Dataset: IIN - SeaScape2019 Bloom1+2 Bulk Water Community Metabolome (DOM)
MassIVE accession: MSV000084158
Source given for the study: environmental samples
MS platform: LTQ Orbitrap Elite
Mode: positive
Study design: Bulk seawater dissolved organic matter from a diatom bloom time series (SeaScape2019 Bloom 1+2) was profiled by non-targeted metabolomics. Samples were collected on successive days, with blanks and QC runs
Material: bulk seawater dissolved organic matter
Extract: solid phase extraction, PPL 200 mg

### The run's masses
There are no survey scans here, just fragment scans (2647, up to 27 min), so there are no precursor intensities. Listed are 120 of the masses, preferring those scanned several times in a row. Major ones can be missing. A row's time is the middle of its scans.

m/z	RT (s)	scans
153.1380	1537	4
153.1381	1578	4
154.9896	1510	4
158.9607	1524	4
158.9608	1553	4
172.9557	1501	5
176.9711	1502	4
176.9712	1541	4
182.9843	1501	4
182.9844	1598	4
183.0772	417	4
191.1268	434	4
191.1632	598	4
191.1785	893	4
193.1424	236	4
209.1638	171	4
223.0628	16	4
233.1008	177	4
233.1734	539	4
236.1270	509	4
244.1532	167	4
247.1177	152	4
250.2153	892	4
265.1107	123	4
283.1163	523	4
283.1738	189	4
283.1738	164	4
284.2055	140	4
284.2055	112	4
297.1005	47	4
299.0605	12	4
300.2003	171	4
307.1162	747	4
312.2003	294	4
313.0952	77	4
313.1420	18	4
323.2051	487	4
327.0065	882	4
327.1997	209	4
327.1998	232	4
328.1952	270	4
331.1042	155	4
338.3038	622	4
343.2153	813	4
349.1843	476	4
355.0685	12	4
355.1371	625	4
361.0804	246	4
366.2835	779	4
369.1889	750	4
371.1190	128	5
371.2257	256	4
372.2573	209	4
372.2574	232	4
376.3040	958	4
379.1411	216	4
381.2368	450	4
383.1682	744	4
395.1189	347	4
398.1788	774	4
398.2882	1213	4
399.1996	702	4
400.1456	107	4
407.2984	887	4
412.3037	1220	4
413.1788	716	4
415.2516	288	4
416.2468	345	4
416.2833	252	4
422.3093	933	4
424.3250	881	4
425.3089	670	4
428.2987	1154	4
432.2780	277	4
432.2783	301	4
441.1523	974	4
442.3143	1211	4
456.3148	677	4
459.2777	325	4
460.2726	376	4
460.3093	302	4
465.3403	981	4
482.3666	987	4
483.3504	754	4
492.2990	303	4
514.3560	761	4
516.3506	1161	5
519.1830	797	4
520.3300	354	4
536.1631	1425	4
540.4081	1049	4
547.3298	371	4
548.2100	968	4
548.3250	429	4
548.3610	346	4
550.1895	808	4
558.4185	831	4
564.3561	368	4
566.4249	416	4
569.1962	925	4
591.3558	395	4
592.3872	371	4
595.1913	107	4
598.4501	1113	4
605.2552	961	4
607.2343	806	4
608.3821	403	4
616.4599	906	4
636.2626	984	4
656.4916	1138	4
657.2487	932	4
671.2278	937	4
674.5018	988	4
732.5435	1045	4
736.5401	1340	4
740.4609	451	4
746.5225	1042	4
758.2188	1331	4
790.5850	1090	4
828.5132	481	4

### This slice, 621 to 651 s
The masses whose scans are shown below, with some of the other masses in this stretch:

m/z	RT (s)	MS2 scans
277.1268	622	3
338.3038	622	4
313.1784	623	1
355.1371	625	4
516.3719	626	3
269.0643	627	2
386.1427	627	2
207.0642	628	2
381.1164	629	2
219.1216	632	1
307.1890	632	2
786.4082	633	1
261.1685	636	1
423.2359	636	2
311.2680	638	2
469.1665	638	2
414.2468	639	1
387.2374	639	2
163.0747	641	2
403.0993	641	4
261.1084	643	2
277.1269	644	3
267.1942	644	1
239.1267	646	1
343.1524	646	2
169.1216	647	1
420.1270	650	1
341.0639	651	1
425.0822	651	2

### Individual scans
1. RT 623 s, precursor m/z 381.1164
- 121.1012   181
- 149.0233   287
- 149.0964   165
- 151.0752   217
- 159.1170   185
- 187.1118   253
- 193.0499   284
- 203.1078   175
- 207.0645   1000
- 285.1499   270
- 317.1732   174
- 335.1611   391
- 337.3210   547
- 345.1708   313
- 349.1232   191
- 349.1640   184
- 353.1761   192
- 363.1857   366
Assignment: Tentative composition C18H21O9+. Estimated probability 0.59.
Peaks: 121.1012 C9H13+; 149.0233 C8H5O3+; 149.0964 C10H13O+; 151.0752 C9H11O2+; 159.1170 C12H15+; 187.1118 C13H15O+; 193.0499 C10H9O4+; 207.0645 C11H11O4+

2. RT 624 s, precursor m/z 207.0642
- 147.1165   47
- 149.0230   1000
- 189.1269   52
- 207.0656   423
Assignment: The ion is C11H11O4+. Estimated probability 0.99.
Structure candidates for C11H10O4 [M+H]+, most likely first: 2-prop-2-enoxycarbonylbenzoic acid, C=CCOC(=O)c1ccccc1C(=O)O 0.15; other 0.85
Peaks: 149.0230 C8H5O3+; 207.0656 precursor

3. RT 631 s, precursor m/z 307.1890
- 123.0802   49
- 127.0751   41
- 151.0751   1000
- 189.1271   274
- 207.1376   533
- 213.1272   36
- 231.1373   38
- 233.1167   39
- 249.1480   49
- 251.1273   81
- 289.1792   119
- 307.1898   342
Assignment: The ion is C18H27O4+. Estimated probability 0.97.
Peaks: 123.0802 C8H11O+; 127.0751 C7H11O2+; 151.0751 C9H11O2+; 189.1271 C13H17O+; 207.1376 C13H19O2+; 249.1480 C15H21O3+; 251.1273 C14H19O4+; 289.1792 C18H25O3+; 307.1898 precursor

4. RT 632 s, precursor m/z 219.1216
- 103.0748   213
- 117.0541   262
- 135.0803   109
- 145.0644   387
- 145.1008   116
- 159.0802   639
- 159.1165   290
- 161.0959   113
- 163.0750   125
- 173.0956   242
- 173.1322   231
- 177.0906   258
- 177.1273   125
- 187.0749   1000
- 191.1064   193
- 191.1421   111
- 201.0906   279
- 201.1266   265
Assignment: The ion is C10H19O5+. This scan alone may not settle the call.

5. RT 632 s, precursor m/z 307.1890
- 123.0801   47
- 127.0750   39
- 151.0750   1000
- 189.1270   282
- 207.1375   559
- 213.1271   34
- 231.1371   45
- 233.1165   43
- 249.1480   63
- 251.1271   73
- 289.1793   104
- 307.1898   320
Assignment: The ion is C18H27O4+. Estimated probability 0.97.
Peaks: 123.0801 C8H11O+; 151.0750 C9H11O2+; 189.1270 C13H17O+; 207.1375 C13H19O2+; 231.1371 C15H19O2+; 233.1165 C14H17O3+; 249.1480 C15H21O3+; 251.1271 C14H19O4+; 289.1793 C18H25O3+; 307.1898 precursor

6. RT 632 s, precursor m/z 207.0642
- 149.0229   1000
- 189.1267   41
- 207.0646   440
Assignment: The ion is C11H11O4+. Estimated probability 0.99. Likely class: Benzene and substituted derivatives.
Structure candidates for C11H10O4 [M+H]+, most likely first: 2-prop-2-enoxycarbonylbenzoic acid, C=CCOC(=O)c1ccccc1C(=O)O 0.15; other 0.85
Peaks: 149.0229 C8H5O3+; 207.0646 precursor

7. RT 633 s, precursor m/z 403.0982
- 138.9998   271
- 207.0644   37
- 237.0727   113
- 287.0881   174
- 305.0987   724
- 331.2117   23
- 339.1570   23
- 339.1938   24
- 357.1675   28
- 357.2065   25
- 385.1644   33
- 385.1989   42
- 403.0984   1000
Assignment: C18H20NaO9+; most likely C18H20O9 as [M+Na]+. No structure assigned. Estimated probability 0.96. Likely class: Carboxylic acids and derivatives.
Peaks: 138.9998 C4H4NaO4+; 207.0644 C11H11O4+; 237.0727 C10H14NaO5+; 287.0881 C14H16NaO5+; 305.0987 C14H18NaO6+; 403.0984 precursor

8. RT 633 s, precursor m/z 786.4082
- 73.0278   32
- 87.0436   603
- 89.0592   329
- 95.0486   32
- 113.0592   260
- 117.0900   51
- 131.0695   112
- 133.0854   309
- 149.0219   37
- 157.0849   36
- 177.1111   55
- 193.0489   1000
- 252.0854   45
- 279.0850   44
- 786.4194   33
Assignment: Tentative composition C35H64NO18+. Estimated probability 0.53.
Peaks: 87.0436 C4H7O2+; 89.0592 C4H9O2+; 113.0592 C6H9O2+; 117.0900 C6H13O2+; 131.0695 C6H11O3+; 133.0854 C6H13O3+; 177.1111 C8H17O4+; 193.0489 C10H9O4+; 252.0854 C12H14NO5+; 279.0850 C14H15O6+

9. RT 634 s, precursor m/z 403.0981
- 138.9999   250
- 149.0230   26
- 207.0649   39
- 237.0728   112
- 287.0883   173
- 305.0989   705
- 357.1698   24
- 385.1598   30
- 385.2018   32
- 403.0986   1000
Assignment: C18H20NaO9+; most likely C18H20O9 as [M+Na]+. No structure assigned. Estimated probability 0.96.
Peaks: 138.9999 C4H4NaO4+; 207.0649 C11H11O4+; 237.0728 C10H14NaO5+; 287.0883 C14H16NaO5+; 305.0989 C14H18NaO6+; 403.0986 precursor

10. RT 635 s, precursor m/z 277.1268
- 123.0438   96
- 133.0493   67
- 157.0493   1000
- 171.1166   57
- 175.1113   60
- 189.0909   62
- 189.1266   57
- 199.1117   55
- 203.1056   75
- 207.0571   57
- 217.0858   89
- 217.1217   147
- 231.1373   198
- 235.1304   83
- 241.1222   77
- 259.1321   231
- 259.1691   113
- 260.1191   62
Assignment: [M+H]+ of C12H20O7; probably Triethyl citrate, CCOC(=O)CC(O)(CC(=O)OCC)C(=O)OCC or a near isomer. Estimated probability 0.77.
Structure candidates for C12H20O7 [M+H]+, most likely first: Triethyl citrate, CCOC(=O)CC(O)(CC(=O)OCC)C(=O)OCC 0.44; diethyl 3-hydroxy-3-(2-methoxyacetyl)pentanedioate, CCOC(=O)CC(O)(CC(=O)OCC)C(=O)COC 0.03; other 0.53
Peaks: 123.0438 C7H7O2+; 133.0493 C5H9O4+; 157.0493 C7H9O4+

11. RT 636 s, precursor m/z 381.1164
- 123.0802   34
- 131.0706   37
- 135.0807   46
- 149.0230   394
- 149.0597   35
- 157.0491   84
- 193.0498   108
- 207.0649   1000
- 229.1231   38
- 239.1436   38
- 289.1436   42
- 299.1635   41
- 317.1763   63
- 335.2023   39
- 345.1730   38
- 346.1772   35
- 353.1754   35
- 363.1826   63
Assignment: The ion is C18H21O9+. Estimated probability 0.90.
Peaks: 135.0807 C9H11O+; 149.0230 C8H5O3+; 157.0491 C7H9O4+; 193.0498 C10H9O4+; 207.0649 C11H11O4+

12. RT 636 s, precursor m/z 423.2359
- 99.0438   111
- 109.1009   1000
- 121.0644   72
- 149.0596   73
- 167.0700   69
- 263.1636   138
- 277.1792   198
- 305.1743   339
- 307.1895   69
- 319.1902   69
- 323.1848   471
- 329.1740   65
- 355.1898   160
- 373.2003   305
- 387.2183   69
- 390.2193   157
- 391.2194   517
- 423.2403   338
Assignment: The ion is C23H35O7+. Estimated probability 0.97.
Peaks: 99.0438 C5H7O2+; 109.1009 C8H13+; 121.0644 C8H9O+; 149.0596 C9H9O2+; 167.0700 C9H11O3+; 263.1636 C16H23O3+; 277.1792 C17H25O3+; 305.1743 C18H25O4+; 307.1895 C18H27O4+; 319.1902 C19H27O4+; 323.1848 C18H27O5+; 329.1740 C20H25O4+; 355.1898 C22H27O4+; 373.2003 C22H29O5+; 423.2403 precursor

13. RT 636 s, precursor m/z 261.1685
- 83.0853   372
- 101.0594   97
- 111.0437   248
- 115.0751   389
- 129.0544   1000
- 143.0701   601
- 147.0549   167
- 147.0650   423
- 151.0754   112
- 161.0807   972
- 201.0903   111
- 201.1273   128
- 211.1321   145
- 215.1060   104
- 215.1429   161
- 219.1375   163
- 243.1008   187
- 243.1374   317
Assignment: C13H25O5+; most likely C13H24O5 as [M+H]+. No structure assigned. Estimated probability 0.95.
Structure candidates for C13H24O5 [M+H]+, most likely first: 6-O-(6-hydroxyhexyl) 1-O-methyl hexanedioate, COC(=O)CCCCC(=O)OCCCCCCO 0.10; other 0.90
Peaks: 83.0853 C6H11+; 101.0594 C5H9O2+; 111.0437 C6H7O2+; 115.0751 C6H11O2+; 129.0544 C6H9O3+; 143.0701 C7H11O3+; 147.0650 C6H11O4+; 161.0807 C7H13O4+; 211.1321 C12H19O3+

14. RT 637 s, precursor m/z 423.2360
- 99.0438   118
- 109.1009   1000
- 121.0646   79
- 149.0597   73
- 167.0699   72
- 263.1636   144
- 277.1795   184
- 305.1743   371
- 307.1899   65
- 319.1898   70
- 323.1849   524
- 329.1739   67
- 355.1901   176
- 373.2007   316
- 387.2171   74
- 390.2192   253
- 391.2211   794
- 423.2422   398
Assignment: The ion is C23H35O7+. Estimated probability 0.97.
Peaks: 99.0438 C5H7O2+; 109.1009 C8H13+; 121.0646 C8H9O+; 149.0597 C9H9O2+; 167.0699 C9H11O3+; 263.1636 C16H23O3+; 277.1795 C17H25O3+; 305.1743 C18H25O4+; 307.1899 C18H27O4+; 319.1898 C19H27O4+; 323.1849 C18H27O5+; 329.1739 C20H25O4+; 355.1901 C22H27O4+; 373.2007 C22H29O5+

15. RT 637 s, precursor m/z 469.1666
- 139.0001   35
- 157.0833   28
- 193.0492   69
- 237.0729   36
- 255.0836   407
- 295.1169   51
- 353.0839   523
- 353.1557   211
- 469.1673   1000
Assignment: C20H30NaO11+; most likely C20H30O11 as [M+Na]+. No structure assigned. Estimated probability 0.94. Likely class: Carboxylic acids and derivatives.
Peaks: 139.0001 C4H4NaO4+; 157.0833 C6H14NaO3+; 193.0492 C10H9O4+; 237.0729 C10H14NaO5+; 255.0836 C10H16NaO6+; 295.1169 C15H19O6+; 353.0839 C14H18NaO9+; 353.1557 C16H26NaO7+; 469.1673 precursor

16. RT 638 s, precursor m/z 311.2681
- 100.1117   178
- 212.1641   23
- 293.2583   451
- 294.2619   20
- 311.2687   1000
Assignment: Tentatively 1,8-diazacycloicosane-9,20-dione, O=C1CCCCCCCCCCC(=O)NCCCCCCN1 (C18H34N2O2, [M+H]+). Estimated probability 0.52.
Structure candidates for C18H34N2O2 [M+H]+, most likely first: 1,8-diazacycloicosane-9,20-dione, O=C1CCCCCCCCCCC(=O)NCCCCCCN1 0.52; other 0.48
Peaks: 100.1117 C6H14N+; 212.1641 C12H22NO2+; 293.2583 C18H33N2O+; 311.2687 precursor

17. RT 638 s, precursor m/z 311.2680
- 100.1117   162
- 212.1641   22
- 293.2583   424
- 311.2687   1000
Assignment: Tentatively 1,8-diazacycloicosane-9,20-dione, O=C1CCCCCCCCCCC(=O)NCCCCCCN1 (C18H34N2O2, [M+H]+). Estimated probability 0.52.
Structure candidates for C18H34N2O2 [M+H]+, most likely first: 1,8-diazacycloicosane-9,20-dione, O=C1CCCCCCCCCCC(=O)NCCCCCCN1 0.52; other 0.48
Peaks: 100.1117 C6H14N+; 212.1641 C12H22NO2+; 293.2583 C18H33N2O+; 311.2687 precursor

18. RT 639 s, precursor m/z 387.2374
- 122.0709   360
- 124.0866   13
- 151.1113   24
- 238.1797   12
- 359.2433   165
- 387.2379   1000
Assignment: Tentative composition C21H31N4O3+. Estimated probability 0.50.
Peaks: 122.0709 C6H8N3+; 151.1113 C10H15O+; 359.2433 C20H31N4O2+; 387.2379 precursor

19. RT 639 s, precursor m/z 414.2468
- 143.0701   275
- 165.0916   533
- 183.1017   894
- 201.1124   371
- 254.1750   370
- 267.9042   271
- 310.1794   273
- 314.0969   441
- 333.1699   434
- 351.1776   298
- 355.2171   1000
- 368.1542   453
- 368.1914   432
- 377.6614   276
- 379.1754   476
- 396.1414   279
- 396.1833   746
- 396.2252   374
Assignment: The ion is C21H36NO7+. This scan alone may not settle the call.

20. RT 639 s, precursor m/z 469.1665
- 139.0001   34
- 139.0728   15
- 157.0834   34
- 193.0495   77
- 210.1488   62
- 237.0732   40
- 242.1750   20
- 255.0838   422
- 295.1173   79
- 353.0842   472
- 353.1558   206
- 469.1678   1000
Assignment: C20H30NaO11+; most likely C20H30O11 as [M+Na]+. No structure assigned. Estimated probability 0.94. Likely class: Carboxylic acids and derivatives.
Peaks: 139.0001 C4H4NaO4+; 157.0834 C6H14NaO3+; 193.0495 C10H9O4+; 237.0732 C10H14NaO5+; 255.0838 C10H16NaO6+; 295.1173 C15H19O6+; 353.0842 C14H18NaO9+; 353.1558 C16H26NaO7+; 469.1678 precursor

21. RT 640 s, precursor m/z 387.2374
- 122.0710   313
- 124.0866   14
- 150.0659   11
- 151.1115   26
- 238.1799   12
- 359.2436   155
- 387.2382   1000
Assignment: Tentative composition C21H31N4O3+. Estimated probability 0.50.
Peaks: 122.0710 C6H8N3+; 124.0866 C6H10N3+; 151.1115 C10H15O+; 359.2436 C20H31N4O2+; 387.2382 precursor

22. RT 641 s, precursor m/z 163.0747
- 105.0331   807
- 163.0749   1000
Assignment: C10H11O2+; most likely C10H10O2 as [M+H]+. No structure assigned. Estimated probability 0.95.
Structure candidates for C10H10O2 [M+H]+, most likely first: Allyl benzoate, C=CCOC(=O)c1ccccc1 0.35; Benzoylacetone, CC(=O)CC(=O)c1ccccc1 0.14; 1-hexa-1,3,5-triynoxybutan-2-ol, C#CC#CC#COCC(O)CC 0.14; other 0.37
Peaks: 105.0331 C7H5O+; 163.0749 precursor

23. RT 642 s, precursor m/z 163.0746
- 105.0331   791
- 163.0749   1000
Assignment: C10H11O2+; most likely C10H10O2 as [M+H]+. No structure assigned. Estimated probability 0.97.
Structure candidates for C10H10O2 [M+H]+, most likely first: Allyl benzoate, C=CCOC(=O)c1ccccc1 0.35; 3-methyl-2,4-benzodioxepine, CC1OC=c2ccccc2=CO1 0.12; Benzoylacetone, CC(=O)CC(=O)c1ccccc1 0.11; other 0.42
Peaks: 105.0331 C7H5O+; 163.0749 precursor

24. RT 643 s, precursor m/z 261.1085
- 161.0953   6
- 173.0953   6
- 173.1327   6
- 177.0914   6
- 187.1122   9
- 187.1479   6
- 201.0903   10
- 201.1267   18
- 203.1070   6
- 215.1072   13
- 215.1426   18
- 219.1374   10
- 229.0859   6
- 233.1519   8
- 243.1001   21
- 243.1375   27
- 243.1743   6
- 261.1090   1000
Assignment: Tentative composition C13H18NaO4+. This scan alone may not settle the call.

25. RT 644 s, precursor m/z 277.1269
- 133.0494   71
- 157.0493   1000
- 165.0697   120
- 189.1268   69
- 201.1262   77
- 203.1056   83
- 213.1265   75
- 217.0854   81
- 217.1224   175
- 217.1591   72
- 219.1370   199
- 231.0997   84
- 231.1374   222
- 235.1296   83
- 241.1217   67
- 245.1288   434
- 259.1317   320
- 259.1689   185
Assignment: [M+H]+ of C12H20O7; probably Triethyl citrate, CCOC(=O)CC(O)(CC(=O)OCC)C(=O)OCC or a near isomer.

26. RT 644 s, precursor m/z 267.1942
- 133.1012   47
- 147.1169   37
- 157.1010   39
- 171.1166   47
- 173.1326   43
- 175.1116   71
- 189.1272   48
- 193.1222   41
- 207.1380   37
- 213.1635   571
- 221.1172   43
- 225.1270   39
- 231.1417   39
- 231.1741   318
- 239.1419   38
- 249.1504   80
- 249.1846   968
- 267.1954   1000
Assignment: The ion is C16H27O3+. Estimated probability 1.00.
Peaks: 133.1012 C10H13+; 171.1166 C13H15+; 173.1326 C13H17+; 189.1272 C13H17O+; 193.1222 C12H17O2+; 213.1635 C16H21+; 231.1741 C16H23O+; 249.1846 C16H25O2+; 267.1954 precursor

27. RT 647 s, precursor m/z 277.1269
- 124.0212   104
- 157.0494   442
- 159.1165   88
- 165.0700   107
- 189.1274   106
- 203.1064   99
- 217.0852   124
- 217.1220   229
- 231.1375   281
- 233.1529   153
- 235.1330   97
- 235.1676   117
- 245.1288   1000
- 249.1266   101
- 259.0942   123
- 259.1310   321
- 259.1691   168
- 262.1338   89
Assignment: The ion is C12H21O7+. This scan alone may not settle the call.

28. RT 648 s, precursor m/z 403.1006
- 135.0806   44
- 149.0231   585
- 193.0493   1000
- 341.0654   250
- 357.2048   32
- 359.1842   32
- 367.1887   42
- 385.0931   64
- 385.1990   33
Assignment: C20H19O9+; most likely C20H18O9 as [M+H]+. No structure assigned. Estimated probability 0.97.
Structure candidates for C20H18O9 [M+H]+, most likely first: O=C(O)c1ccc(C(=O)OCCOC(=O)c2ccc(C(=O)OCCO)cc2)cc1 0.25; O=C(O)c1ccccc1C(=O)OCCOCCOC(=O)c1ccccc1C(=O)O 0.05; O=C(O)c1ccccc1C(=O)OCCOC(=O)c1ccccc1C(=O)OCCO (in silico) 0.03; other 0.67
Peaks: 135.0806 C9H11O+; 149.0231 C8H5O3+; 193.0493 C10H9O4+; 341.0654 C18H13O7+

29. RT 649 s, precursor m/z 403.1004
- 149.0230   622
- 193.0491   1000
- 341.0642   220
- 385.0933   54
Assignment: C20H19O9+; most likely C20H18O9 as [M+H]+. No structure assigned. Estimated probability 0.99.
Structure candidates for C20H18O9 [M+H]+, most likely first: O=C(O)c1ccc(C(=O)OCCOC(=O)c2ccc(C(=O)OCCO)cc2)cc1 0.25; O=C(O)c1ccccc1C(=O)OCCOCCOC(=O)c1ccccc1C(=O)O 0.05; O=C(O)c1ccccc1C(=O)OCCOC(=O)c1ccccc1C(=O)OCCO (in silico) 0.03; other 0.67
Peaks: 149.0230 C8H5O3+; 193.0491 C10H9O4+; 341.0642 C18H13O7+

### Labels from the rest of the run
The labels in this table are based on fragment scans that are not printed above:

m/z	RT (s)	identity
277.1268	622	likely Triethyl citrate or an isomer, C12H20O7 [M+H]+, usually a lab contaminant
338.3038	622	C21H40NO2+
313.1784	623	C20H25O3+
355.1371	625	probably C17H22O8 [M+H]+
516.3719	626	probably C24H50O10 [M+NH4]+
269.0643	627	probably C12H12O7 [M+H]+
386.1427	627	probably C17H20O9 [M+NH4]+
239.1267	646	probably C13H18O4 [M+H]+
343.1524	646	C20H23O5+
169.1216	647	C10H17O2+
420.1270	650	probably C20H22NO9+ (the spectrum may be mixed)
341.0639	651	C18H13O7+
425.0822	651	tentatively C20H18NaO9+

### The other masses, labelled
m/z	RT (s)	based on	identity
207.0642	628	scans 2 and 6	C11H11O4+
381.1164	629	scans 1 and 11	tentatively C18H21O9+
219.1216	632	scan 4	probably C10H19O5+
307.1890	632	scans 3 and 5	C18H27O4+
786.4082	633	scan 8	tentatively C35H64NO18+
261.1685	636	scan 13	probably C13H24O5 [M+H]+
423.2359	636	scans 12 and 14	C23H35O7+
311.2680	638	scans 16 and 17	tentatively 1,8-diazacycloicosane-9,20-dione, C18H34N2O2 [M+H]+, usually a lab contaminant
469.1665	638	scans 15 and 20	probably C20H30O11 [M+Na]+
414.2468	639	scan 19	probably C21H36NO7+
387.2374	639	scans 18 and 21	tentatively C21H31N4O3+
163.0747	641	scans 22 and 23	probably C10H10O2 [M+H]+
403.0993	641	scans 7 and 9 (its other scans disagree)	probably C18H20O9 [M+Na]+
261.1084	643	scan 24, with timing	probably [M+Na]+ of the molecule that gives 239.1267 (C13H18O4)
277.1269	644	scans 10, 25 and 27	likely Triethyl citrate or an isomer, C12H20O7 [M+H]+, usually a lab contaminant
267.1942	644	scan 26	C16H27O3+

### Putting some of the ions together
- At 646 s, 2 masses probably come from one molecule, C13H18O4: 239.1267 [M+H]+ and 261.1084 [M+Na]+.